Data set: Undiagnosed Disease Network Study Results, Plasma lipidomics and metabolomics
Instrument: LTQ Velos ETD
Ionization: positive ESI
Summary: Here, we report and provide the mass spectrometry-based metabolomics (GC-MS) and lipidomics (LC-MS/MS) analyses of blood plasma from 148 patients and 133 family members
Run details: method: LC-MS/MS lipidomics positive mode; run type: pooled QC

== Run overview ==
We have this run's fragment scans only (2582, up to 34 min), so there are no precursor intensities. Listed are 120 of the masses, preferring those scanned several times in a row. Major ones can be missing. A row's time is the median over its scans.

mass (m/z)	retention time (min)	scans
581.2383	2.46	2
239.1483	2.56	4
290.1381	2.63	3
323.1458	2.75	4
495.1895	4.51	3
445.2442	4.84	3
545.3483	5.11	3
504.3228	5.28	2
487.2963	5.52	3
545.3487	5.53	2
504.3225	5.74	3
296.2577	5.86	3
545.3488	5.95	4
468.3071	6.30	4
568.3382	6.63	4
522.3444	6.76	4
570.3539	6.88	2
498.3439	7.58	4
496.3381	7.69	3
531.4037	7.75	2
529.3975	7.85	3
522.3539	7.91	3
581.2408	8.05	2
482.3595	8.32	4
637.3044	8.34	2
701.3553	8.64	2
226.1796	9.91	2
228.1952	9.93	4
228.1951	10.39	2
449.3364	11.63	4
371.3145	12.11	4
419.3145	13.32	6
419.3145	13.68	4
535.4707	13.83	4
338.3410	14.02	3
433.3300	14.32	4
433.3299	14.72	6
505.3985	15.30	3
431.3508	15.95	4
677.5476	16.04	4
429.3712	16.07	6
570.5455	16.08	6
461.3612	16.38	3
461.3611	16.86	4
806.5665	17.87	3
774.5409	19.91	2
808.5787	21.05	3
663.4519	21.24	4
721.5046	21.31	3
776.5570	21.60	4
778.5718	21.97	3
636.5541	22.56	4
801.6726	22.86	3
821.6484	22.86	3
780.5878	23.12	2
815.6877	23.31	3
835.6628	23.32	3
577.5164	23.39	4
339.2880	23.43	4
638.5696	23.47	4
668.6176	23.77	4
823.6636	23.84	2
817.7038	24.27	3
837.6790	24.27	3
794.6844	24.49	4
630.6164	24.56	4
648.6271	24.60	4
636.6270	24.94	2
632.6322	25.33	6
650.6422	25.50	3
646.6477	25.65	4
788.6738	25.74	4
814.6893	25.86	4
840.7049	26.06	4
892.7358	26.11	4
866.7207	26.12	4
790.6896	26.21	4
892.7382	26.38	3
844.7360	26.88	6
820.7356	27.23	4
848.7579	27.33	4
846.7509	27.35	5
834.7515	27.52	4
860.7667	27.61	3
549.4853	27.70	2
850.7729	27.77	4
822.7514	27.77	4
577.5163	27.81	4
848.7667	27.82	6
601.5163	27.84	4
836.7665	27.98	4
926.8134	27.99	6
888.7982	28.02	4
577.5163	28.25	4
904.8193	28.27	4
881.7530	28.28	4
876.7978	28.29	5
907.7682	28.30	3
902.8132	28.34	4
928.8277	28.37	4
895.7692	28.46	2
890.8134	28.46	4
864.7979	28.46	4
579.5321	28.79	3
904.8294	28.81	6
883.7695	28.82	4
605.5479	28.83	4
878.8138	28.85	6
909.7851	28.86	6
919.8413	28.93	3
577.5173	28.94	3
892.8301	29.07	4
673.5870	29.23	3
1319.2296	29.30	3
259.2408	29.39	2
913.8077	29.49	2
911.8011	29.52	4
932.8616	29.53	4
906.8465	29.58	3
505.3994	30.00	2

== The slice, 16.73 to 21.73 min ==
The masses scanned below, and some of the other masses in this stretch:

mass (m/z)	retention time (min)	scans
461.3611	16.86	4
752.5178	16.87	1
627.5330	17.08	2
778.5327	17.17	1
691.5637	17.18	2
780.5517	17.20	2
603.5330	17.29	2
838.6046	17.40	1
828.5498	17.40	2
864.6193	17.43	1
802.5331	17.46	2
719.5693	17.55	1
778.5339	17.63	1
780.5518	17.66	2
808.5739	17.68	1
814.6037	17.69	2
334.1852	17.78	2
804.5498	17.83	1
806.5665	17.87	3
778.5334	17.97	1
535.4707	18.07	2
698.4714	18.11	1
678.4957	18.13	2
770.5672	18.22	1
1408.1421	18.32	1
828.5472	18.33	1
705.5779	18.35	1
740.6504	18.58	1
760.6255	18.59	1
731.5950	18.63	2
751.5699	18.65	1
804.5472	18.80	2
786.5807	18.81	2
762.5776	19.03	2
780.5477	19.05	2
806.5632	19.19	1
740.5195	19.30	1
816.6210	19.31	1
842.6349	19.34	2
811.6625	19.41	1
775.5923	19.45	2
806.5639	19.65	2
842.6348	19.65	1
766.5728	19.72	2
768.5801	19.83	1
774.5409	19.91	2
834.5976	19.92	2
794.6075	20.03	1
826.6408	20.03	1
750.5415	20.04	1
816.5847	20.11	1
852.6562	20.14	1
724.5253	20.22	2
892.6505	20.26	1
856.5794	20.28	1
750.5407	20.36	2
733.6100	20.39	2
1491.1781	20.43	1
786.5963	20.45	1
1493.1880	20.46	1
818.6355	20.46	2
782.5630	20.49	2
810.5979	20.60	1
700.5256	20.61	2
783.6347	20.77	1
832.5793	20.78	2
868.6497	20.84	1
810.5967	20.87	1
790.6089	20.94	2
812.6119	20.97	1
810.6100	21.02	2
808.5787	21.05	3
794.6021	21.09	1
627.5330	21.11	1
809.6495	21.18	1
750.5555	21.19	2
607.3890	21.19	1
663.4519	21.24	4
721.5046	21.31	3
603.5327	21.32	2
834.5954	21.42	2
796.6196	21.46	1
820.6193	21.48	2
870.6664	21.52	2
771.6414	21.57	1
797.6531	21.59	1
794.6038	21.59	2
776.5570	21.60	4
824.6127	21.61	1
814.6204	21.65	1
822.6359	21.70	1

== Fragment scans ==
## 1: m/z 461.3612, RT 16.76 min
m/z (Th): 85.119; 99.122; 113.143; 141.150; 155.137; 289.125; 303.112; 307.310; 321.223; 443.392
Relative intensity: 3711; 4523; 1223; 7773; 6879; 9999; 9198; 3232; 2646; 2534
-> Ion formula probably C29H49O4+. This scan alone may not settle the call. Some main peaks are unassigned, so the spectrum may be mixed.

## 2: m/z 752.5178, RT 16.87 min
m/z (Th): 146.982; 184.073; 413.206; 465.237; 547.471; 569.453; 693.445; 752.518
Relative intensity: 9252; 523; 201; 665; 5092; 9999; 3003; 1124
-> C40H76NNaO8P+; most likely C40H76NO8P as [M+Na]+. No structure assigned. Estimated probability 0.99. Likely class: Glycerophospholipids.
Peak assignments:
  752.518: C40H76NNaO8P+ precursor
  693.445: C37H67NaO8P+
  547.471: C35H63O4+
  465.237: C23H39NaO6P+
  146.982: C2H5NaO4P+

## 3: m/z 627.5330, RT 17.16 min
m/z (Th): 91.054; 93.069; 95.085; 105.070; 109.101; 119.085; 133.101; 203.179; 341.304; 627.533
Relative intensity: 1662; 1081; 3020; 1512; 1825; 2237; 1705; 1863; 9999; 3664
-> Ion formula probably C41H71O4+.
Peak assignments:
  627.533: C41H71O4+ precursor
  341.304: C21H41O3+
  203.179: C15H23+
  133.101: C10H13+
  119.085: C9H11+
  109.101: C8H13+
  105.070: C8H9+
  95.085: C7H11+
  93.069: C7H9+
  91.054: C7H7+

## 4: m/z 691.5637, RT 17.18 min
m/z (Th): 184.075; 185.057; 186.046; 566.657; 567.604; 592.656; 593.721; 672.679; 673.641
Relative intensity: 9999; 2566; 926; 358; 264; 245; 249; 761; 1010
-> Likely inorganic or metal-containing ion. This scan alone may not settle the call. Estimated probability 0.77.

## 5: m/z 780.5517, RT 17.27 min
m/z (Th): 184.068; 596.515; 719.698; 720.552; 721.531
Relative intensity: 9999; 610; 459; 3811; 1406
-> Ion formula C44H79NO8P+; adduct and structure open. Some main peaks are unassigned, so the spectrum may be mixed.

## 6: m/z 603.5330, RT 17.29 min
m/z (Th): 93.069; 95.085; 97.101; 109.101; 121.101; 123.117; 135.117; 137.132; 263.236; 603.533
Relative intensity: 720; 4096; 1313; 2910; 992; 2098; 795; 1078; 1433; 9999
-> C39H71O4+; most likely C39H72O5 as [M+H-H2O]+. No structure assigned. Estimated probability 0.92. Likely class: Glycerolipids.
Peak assignments:
  603.533: C39H71O4+ precursor
  263.236: C18H31O+
  137.132: C10H17+
  135.117: C10H15+
  123.117: C9H15+
  121.101: C9H13+
  109.101: C8H13+
  97.101: C7H13+
  95.085: C7H11+
  93.069: C7H9+

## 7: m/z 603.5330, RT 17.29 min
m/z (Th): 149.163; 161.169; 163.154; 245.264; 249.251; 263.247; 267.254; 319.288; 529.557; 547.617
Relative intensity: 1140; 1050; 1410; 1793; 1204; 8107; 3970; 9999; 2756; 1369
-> Ion formula probably C39H71O4+. This scan alone may not settle the call.

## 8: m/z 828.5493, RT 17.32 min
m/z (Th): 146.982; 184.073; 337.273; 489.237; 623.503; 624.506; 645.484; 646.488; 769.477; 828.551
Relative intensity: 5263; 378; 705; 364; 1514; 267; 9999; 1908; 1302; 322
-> C46H80NNaO8P+; most likely C46H80NO8P as [M+Na]+. No structure assigned. Estimated probability 0.98. Likely class: Glycerophospholipids.
Peak assignments:
  828.551: C46H80NNaO8P+ precursor
  769.477: C43H71NaO8P+
  623.503: C41H67O4+
  337.273: C21H37O3+
  146.982: C2H5NaO4P+

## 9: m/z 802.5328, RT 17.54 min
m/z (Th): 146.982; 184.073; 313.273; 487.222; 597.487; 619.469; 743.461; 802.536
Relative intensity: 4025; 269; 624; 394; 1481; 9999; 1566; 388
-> C44H78NNaO8P+; most likely C44H78NO8P as [M+Na]+. No structure assigned. Estimated probability 0.99. Likely class: Glycerophospholipids.
Peak assignments:
  802.536: C44H78NNaO8P+ precursor
  743.461: C41H69NaO8P+
  597.487: C39H65O4+
  313.273: C19H37O3+
  146.982: C2H5NaO4P+

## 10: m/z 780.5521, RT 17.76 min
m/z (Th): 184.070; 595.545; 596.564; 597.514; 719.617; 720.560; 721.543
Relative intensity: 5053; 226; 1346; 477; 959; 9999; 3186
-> Ion formula probably C44H79NO8P+. This scan alone may not settle the call.

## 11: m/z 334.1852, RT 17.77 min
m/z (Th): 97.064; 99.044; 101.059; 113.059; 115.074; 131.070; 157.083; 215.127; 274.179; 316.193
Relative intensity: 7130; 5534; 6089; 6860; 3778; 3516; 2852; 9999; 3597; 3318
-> Ion formula probably C15H28NO7+. This spectrum alone may not be enough to confirm it. Estimated probability 0.81.
Peak assignments:
  215.127: C11H19O4+
  131.070: C6H11O3+
  115.074: C6H11O2+
  113.059: C6H9O2+
  101.059: C5H9O2+
  99.044: C5H7O2+
  97.064: C6H9O+

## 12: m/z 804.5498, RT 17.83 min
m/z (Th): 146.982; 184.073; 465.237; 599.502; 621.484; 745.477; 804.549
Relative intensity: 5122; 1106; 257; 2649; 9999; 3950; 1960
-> C44H80NNaO8P+; most likely C44H80NO8P as [M+Na]+. No structure assigned. Estimated probability 0.95. Likely class: Glycerophospholipids.
Peak assignments:
  804.549: C44H80NNaO8P+ precursor
  745.477: C41H71NaO8P+
  599.502: C39H67O4+
  146.982: C2H5NaO4P+

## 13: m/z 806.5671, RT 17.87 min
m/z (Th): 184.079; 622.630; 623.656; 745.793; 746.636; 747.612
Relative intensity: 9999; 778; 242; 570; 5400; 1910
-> Ion formula probably C46H81NO8P+. This scan alone may not settle the call. Some main peaks are unassigned, so the spectrum may be mixed.

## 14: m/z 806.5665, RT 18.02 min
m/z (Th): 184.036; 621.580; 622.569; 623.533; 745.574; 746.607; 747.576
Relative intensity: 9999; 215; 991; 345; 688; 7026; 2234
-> Likely the lipid PC 38:6 (C46H80NO8P, [M+H]+). Estimated probability 0.70.
Peak assignments:
  184.036: C4H11NO5P+

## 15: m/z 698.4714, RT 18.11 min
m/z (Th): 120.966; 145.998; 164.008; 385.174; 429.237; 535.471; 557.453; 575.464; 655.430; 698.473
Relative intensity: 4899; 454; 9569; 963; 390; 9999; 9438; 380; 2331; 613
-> C36H70NNaO8P+; most likely C36H70NO8P as [M+Na]+. No structure assigned. Estimated probability 0.99. Likely class: Glycerophospholipids.
Peak assignments:
  698.473: C36H70NNaO8P+ precursor
  655.430: C34H65NaO8P+
  557.453: C34H62NaO4+
  535.471: C34H63O4+
  385.174: C17H31NaO6P+
  164.008: C2H8NNaO4P+
  145.998: C2H6NNaO3P+

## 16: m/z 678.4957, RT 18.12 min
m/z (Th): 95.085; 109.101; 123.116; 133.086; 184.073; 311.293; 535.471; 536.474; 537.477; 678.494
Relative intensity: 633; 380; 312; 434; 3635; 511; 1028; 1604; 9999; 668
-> Ion formula probably C36H71NO8P+. What was isolated is the M+2 isotope of that ion. Estimated probability 0.75.

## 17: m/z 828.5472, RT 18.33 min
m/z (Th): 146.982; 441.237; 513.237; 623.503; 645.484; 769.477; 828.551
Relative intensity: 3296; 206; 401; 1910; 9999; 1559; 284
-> C46H80NNaO8P+; most likely C46H80NO8P as [M+Na]+. No structure assigned. Estimated probability 0.98. Likely class: Glycerophospholipids.
Peak assignments:
  828.551: C46H80NNaO8P+ precursor
  769.477: C43H71NaO8P+
  623.503: C41H67O4+
  513.237: C27H39NaO6P+
  146.982: C2H5NaO4P+

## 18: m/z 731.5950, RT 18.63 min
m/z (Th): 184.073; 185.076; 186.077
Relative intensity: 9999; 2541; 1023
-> A weak lead: SM 36:2;O2, C41H81N2O6P, [M+H]+. What was isolated is the M+2 isotope of that ion. Estimated probability 0.56.

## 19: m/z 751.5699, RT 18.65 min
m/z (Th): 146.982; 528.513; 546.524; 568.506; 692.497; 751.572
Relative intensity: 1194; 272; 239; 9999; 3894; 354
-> [M+Na]+ of SM 36:2;O2, C41H81N2O6P. Estimated probability 1.00.
Peak assignments:
  751.572: C41H81N2NaO6P+ precursor
  692.497: C38H72NNaO6P+
  146.982: C2H5NaO4P+

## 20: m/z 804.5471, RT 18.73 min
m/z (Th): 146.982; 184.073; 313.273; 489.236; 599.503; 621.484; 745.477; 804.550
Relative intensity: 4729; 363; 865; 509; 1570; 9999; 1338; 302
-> C44H80NNaO8P+; most likely C44H80NO8P as [M+Na]+. No structure assigned. Estimated probability 0.95. Likely class: Glycerophospholipids.
Peak assignments:
  804.550: C44H80NNaO8P+ precursor
  745.477: C41H71NaO8P+
  599.503: C39H67O4+
  489.236: C25H39NaO6P+
  313.273: C19H37O3+
  146.982: C2H5NaO4P+

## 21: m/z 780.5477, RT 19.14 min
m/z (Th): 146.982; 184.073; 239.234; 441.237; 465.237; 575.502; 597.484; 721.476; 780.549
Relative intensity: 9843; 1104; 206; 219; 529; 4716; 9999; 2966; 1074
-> C42H80NNaO8P+; most likely C42H80NO8P as [M+Na]+. No structure assigned. Estimated probability 0.83.
Peak assignments:
  780.549: C42H80NNaO8P+ precursor
  721.476: C39H71NaO8P+
  465.237: C23H39NaO6P+
  146.982: C2H5NaO4P+

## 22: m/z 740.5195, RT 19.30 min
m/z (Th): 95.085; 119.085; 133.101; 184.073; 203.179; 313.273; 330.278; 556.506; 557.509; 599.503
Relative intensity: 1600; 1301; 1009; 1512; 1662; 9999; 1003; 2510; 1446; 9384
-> Ion formula C41H75NO8P+; adduct and structure open. Estimated probability 1.00. Likely class: Glycerophospholipids.
Peak assignments:
  599.503: C39H67O4+
  556.506: C37H66NO2+
  330.278: C22H36NO+
  313.273: C19H37O3+
  203.179: C15H23+
  184.073: C5H15NO4P+
  133.101: C10H13+
  119.085: C9H11+
  95.085: C7H11+

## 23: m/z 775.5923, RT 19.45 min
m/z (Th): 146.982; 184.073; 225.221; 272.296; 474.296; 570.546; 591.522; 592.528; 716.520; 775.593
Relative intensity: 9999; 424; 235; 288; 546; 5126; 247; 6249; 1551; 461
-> Ion formula probably C42H84N2O8P+. This scan alone may not settle the call. Estimated probability 0.79.
Peak assignments:
  775.593: C42H84N2O8P+ precursor
  716.520: C39H75NO8P+
  592.528: C37H70NO4+
  570.546: C35H72NO4+
  474.296: C24H45NO6P+
  184.073: C5H15NO4P+

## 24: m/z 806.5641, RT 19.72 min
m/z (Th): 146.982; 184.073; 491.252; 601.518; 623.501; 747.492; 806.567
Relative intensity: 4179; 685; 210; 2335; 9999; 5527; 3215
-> Likely the lipid PC 36:3 (C44H82NO8P, [M+Na]+). Estimated probability 0.84.
Peak assignments:
  806.567: C44H82NNaO8P+ precursor
  747.492: C41H73NaO8P+
  601.518: C39H69O4+
  146.982: C2H5NaO4P+

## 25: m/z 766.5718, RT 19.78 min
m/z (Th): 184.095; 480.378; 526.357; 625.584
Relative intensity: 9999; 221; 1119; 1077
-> Ion formula probably C44H81NO7P+. This scan alone may not settle the call. Estimated probability 0.80.
Peak assignments:
  184.095: C9H14NO3+

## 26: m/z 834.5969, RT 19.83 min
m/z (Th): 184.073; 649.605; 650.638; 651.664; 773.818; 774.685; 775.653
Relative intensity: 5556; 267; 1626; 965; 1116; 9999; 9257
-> [M+H]+ of PC 40:6, C48H84NO8P (rule-based lipid annotation).
Peak assignments:
  184.073: C5H15NO4P+

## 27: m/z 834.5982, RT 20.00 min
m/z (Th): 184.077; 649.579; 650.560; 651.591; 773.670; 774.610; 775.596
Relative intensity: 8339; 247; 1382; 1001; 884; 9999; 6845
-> Ion formula probably C48H85NO8P+. This scan alone may not settle the call.

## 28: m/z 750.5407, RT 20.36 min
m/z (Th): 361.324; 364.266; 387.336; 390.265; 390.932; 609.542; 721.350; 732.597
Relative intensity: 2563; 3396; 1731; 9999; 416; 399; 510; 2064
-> Ion formula probably C43H77NO7P+. This scan alone may not settle the call.

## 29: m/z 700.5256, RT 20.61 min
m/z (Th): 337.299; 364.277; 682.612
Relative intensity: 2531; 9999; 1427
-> Ion formula C39H75NO7P+; adduct and structure open. Estimated probability 0.96. Likely class: Glycerophospholipids. This scan alone may not settle the call.

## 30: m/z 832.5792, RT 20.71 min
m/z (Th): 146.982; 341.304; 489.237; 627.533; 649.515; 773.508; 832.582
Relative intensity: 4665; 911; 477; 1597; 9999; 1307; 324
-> A weak lead: PC 38:4, C46H84NO8P, [M+Na]+. Estimated probability 0.50.
Peak assignments:
  832.582: C46H84NNaO8P+ precursor
  773.508: C43H75NaO8P+
  489.237: C25H39NaO6P+
  341.304: C21H41O3+
  146.982: C2H5NaO4P+

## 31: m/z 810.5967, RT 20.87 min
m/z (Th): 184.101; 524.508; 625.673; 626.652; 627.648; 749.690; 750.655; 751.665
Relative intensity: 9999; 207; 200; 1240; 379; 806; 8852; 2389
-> Ion formula probably C46H85NO8P+. Some main peaks are unassigned, so the spectrum may be mixed.

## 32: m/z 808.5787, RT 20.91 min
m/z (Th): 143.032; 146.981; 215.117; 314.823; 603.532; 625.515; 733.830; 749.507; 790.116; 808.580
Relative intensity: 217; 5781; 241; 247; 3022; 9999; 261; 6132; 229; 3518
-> Ion formula probably C44H84NNaO8P+. Estimated probability 0.64. Likely class: Glycerophospholipids.
Peak assignments:
  808.580: C44H84NNaO8P+ precursor
  749.507: C41H75NaO8P+
  146.981: C2H5NaO4P+

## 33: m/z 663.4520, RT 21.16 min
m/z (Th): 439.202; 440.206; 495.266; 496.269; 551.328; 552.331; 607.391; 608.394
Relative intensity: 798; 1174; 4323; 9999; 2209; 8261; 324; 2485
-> Likely Tris(2,4-di-tert-butylphenyl)phosphate, CC(C)(C)c1ccc(OP(=O)(Oc2ccc(C(C)(C)C)cc2C(C)(C)C)Oc2ccc(C(C)(C)C)cc2C(C)(C)C)c(C(C)(C)C)c1 (C42H63O4P, [M+H]+).

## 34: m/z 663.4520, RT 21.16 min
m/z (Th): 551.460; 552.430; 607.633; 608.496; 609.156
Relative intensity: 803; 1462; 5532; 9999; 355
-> Ion formula C42H64O4P+; adduct and structure open. This scan alone may not settle the call. Some main peaks are unassigned, so the spectrum may be mixed.

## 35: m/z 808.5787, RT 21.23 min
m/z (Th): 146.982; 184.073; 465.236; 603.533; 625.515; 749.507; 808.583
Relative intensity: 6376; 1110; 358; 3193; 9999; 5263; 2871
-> Ion formula probably C44H84NNaO8P+. Estimated probability 0.64. Likely class: Glycerophospholipids.
Peak assignments:
  808.583: C44H84NNaO8P+ precursor
  749.507: C41H75NaO8P+
  146.982: C2H5NaO4P+

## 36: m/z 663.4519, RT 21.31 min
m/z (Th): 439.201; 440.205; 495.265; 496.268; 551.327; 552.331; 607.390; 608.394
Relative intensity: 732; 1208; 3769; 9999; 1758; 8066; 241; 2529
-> Likely Tris(2,4-di-tert-butylphenyl)phosphate, CC(C)(C)c1ccc(OP(=O)(Oc2ccc(C(C)(C)C)cc2C(C)(C)C)Oc2ccc(C(C)(C)C)cc2C(C)(C)C)c(C(C)(C)C)c1 (C42H63O4P, [M+H]+).

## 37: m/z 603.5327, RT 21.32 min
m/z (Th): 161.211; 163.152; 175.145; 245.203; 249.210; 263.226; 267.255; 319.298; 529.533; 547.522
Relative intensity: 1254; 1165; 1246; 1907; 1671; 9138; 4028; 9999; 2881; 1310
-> Ion formula probably C39H71O4+.

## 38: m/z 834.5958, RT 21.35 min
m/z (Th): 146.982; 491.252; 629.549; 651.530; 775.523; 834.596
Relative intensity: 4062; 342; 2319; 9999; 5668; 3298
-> Ion formula probably C46H86NNaO8P+. Estimated probability 0.59. Likely class: Glycerophospholipids.
Peak assignments:
  834.596: C46H86NNaO8P+ precursor
  775.523: C43H77NaO8P+
  146.982: C2H5NaO4P+

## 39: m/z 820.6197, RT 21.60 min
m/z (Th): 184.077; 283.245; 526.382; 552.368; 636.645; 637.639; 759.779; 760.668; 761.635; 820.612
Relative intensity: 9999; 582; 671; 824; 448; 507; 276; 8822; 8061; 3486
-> Ion formula probably C48H87NO7P+.

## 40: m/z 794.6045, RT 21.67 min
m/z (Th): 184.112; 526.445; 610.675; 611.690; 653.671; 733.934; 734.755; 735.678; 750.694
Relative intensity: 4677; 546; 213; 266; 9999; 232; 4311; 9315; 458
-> Ion formula probably C46H85NO7P+. This scan alone may not settle the call. Some main peaks are unassigned, so the spectrum may be mixed.

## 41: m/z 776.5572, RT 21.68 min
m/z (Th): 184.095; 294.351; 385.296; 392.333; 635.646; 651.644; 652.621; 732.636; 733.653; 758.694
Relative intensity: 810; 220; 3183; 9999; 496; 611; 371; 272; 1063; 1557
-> Ion formula probably C45H79NO7P+. This scan alone may not settle the call.

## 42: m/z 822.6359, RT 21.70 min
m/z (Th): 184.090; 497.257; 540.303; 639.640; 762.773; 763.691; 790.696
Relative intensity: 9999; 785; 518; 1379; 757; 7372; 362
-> Ion formula probably C48H89NO7P+. This scan alone may not settle the call.

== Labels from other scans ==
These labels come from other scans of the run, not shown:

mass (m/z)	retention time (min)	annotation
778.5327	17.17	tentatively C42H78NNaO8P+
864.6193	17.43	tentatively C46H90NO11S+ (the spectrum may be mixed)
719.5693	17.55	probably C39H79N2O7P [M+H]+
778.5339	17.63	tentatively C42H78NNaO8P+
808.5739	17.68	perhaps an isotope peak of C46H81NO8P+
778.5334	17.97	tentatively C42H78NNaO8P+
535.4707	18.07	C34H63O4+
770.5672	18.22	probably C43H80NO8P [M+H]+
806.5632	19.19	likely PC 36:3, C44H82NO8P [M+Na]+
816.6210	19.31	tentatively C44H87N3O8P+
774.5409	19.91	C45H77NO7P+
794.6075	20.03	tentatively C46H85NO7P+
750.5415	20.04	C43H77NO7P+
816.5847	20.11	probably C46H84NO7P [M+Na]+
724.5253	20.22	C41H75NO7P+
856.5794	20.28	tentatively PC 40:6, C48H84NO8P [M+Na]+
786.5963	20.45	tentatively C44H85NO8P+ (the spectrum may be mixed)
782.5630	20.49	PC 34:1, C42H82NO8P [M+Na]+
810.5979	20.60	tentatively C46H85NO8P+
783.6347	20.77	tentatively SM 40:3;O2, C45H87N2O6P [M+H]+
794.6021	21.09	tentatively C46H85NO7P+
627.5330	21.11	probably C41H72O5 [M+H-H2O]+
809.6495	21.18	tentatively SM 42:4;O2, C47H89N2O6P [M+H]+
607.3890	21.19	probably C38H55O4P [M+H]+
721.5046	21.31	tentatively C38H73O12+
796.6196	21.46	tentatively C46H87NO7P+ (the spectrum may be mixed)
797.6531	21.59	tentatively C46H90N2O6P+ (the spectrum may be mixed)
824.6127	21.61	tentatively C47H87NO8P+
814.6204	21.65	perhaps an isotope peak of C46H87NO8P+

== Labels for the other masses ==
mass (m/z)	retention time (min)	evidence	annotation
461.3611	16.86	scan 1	tentatively C29H49O4+ (the spectrum may be mixed)
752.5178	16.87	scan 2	probably C40H76NO8P [M+Na]+
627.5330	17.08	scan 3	tentatively C41H71O4+
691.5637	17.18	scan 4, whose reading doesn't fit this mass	unknown
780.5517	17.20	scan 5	probably C44H79NO8P+ (the spectrum may be mixed)
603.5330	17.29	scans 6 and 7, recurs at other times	probably C39H72O5 [M+H-H2O]+ (perhaps background, or a peak's tail)
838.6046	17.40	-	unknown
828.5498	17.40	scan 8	probably C46H80NO8P [M+Na]+
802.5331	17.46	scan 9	probably C44H78NO8P [M+Na]+
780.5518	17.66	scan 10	tentatively C44H79NO8P+
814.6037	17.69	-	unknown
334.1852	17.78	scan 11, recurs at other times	tentatively C15H28NO7+ (perhaps background, or a peak's tail)
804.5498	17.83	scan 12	probably C44H80NO8P [M+Na]+
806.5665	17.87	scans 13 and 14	likely PC 38:6, C46H80NO8P [M+H]+
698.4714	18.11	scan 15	probably C36H70NO8P [M+Na]+
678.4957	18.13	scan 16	perhaps an isotope peak of C36H71NO8P+
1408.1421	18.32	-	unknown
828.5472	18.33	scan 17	probably C46H80NO8P [M+Na]+
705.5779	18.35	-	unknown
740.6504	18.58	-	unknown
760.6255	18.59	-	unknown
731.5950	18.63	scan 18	perhaps an isotope peak of C41H82N2O6P+
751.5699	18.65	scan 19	SM 36:2;O2, C41H81N2O6P [M+Na]+
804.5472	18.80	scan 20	probably C44H80NO8P [M+Na]+
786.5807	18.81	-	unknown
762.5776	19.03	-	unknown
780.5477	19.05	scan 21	probably C42H80NO8P [M+Na]+
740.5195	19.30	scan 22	C41H75NO8P+
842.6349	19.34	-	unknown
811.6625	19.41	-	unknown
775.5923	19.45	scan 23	tentatively C42H84N2O8P+
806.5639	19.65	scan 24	likely PC 36:3, C44H82NO8P [M+Na]+
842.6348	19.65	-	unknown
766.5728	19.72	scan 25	tentatively C44H81NO7P+
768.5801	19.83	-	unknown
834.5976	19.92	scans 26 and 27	PC 40:6, C48H84NO8P [M+H]+
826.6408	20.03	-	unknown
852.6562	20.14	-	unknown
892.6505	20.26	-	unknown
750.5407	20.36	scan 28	tentatively C43H77NO7P+
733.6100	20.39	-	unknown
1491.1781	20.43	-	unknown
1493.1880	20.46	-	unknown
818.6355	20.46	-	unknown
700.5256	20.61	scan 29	probably C39H75NO7P+
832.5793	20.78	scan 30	tentatively PC 38:4, C46H84NO8P [M+Na]+
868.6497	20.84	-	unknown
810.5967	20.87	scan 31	tentatively C46H85NO8P+ (the spectrum may be mixed)
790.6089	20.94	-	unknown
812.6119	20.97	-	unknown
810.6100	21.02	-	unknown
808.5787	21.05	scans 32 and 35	tentatively C44H84NNaO8P+
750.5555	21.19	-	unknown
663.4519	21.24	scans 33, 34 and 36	likely Tris(2,4-di-tert-butylphenyl)phosphate, C42H63O4P [M+H]+, usually a lab contaminant
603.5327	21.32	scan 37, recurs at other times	tentatively C39H71O4+ (perhaps background, or a peak's tail)
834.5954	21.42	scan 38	tentatively C46H86NNaO8P+
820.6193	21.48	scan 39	tentatively C48H87NO7P+
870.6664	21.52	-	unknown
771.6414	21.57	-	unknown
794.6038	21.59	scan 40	tentatively C46H85NO7P+ (the spectrum may be mixed)
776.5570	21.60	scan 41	tentatively C45H79NO7P+
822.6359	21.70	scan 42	tentatively C48H89NO7P+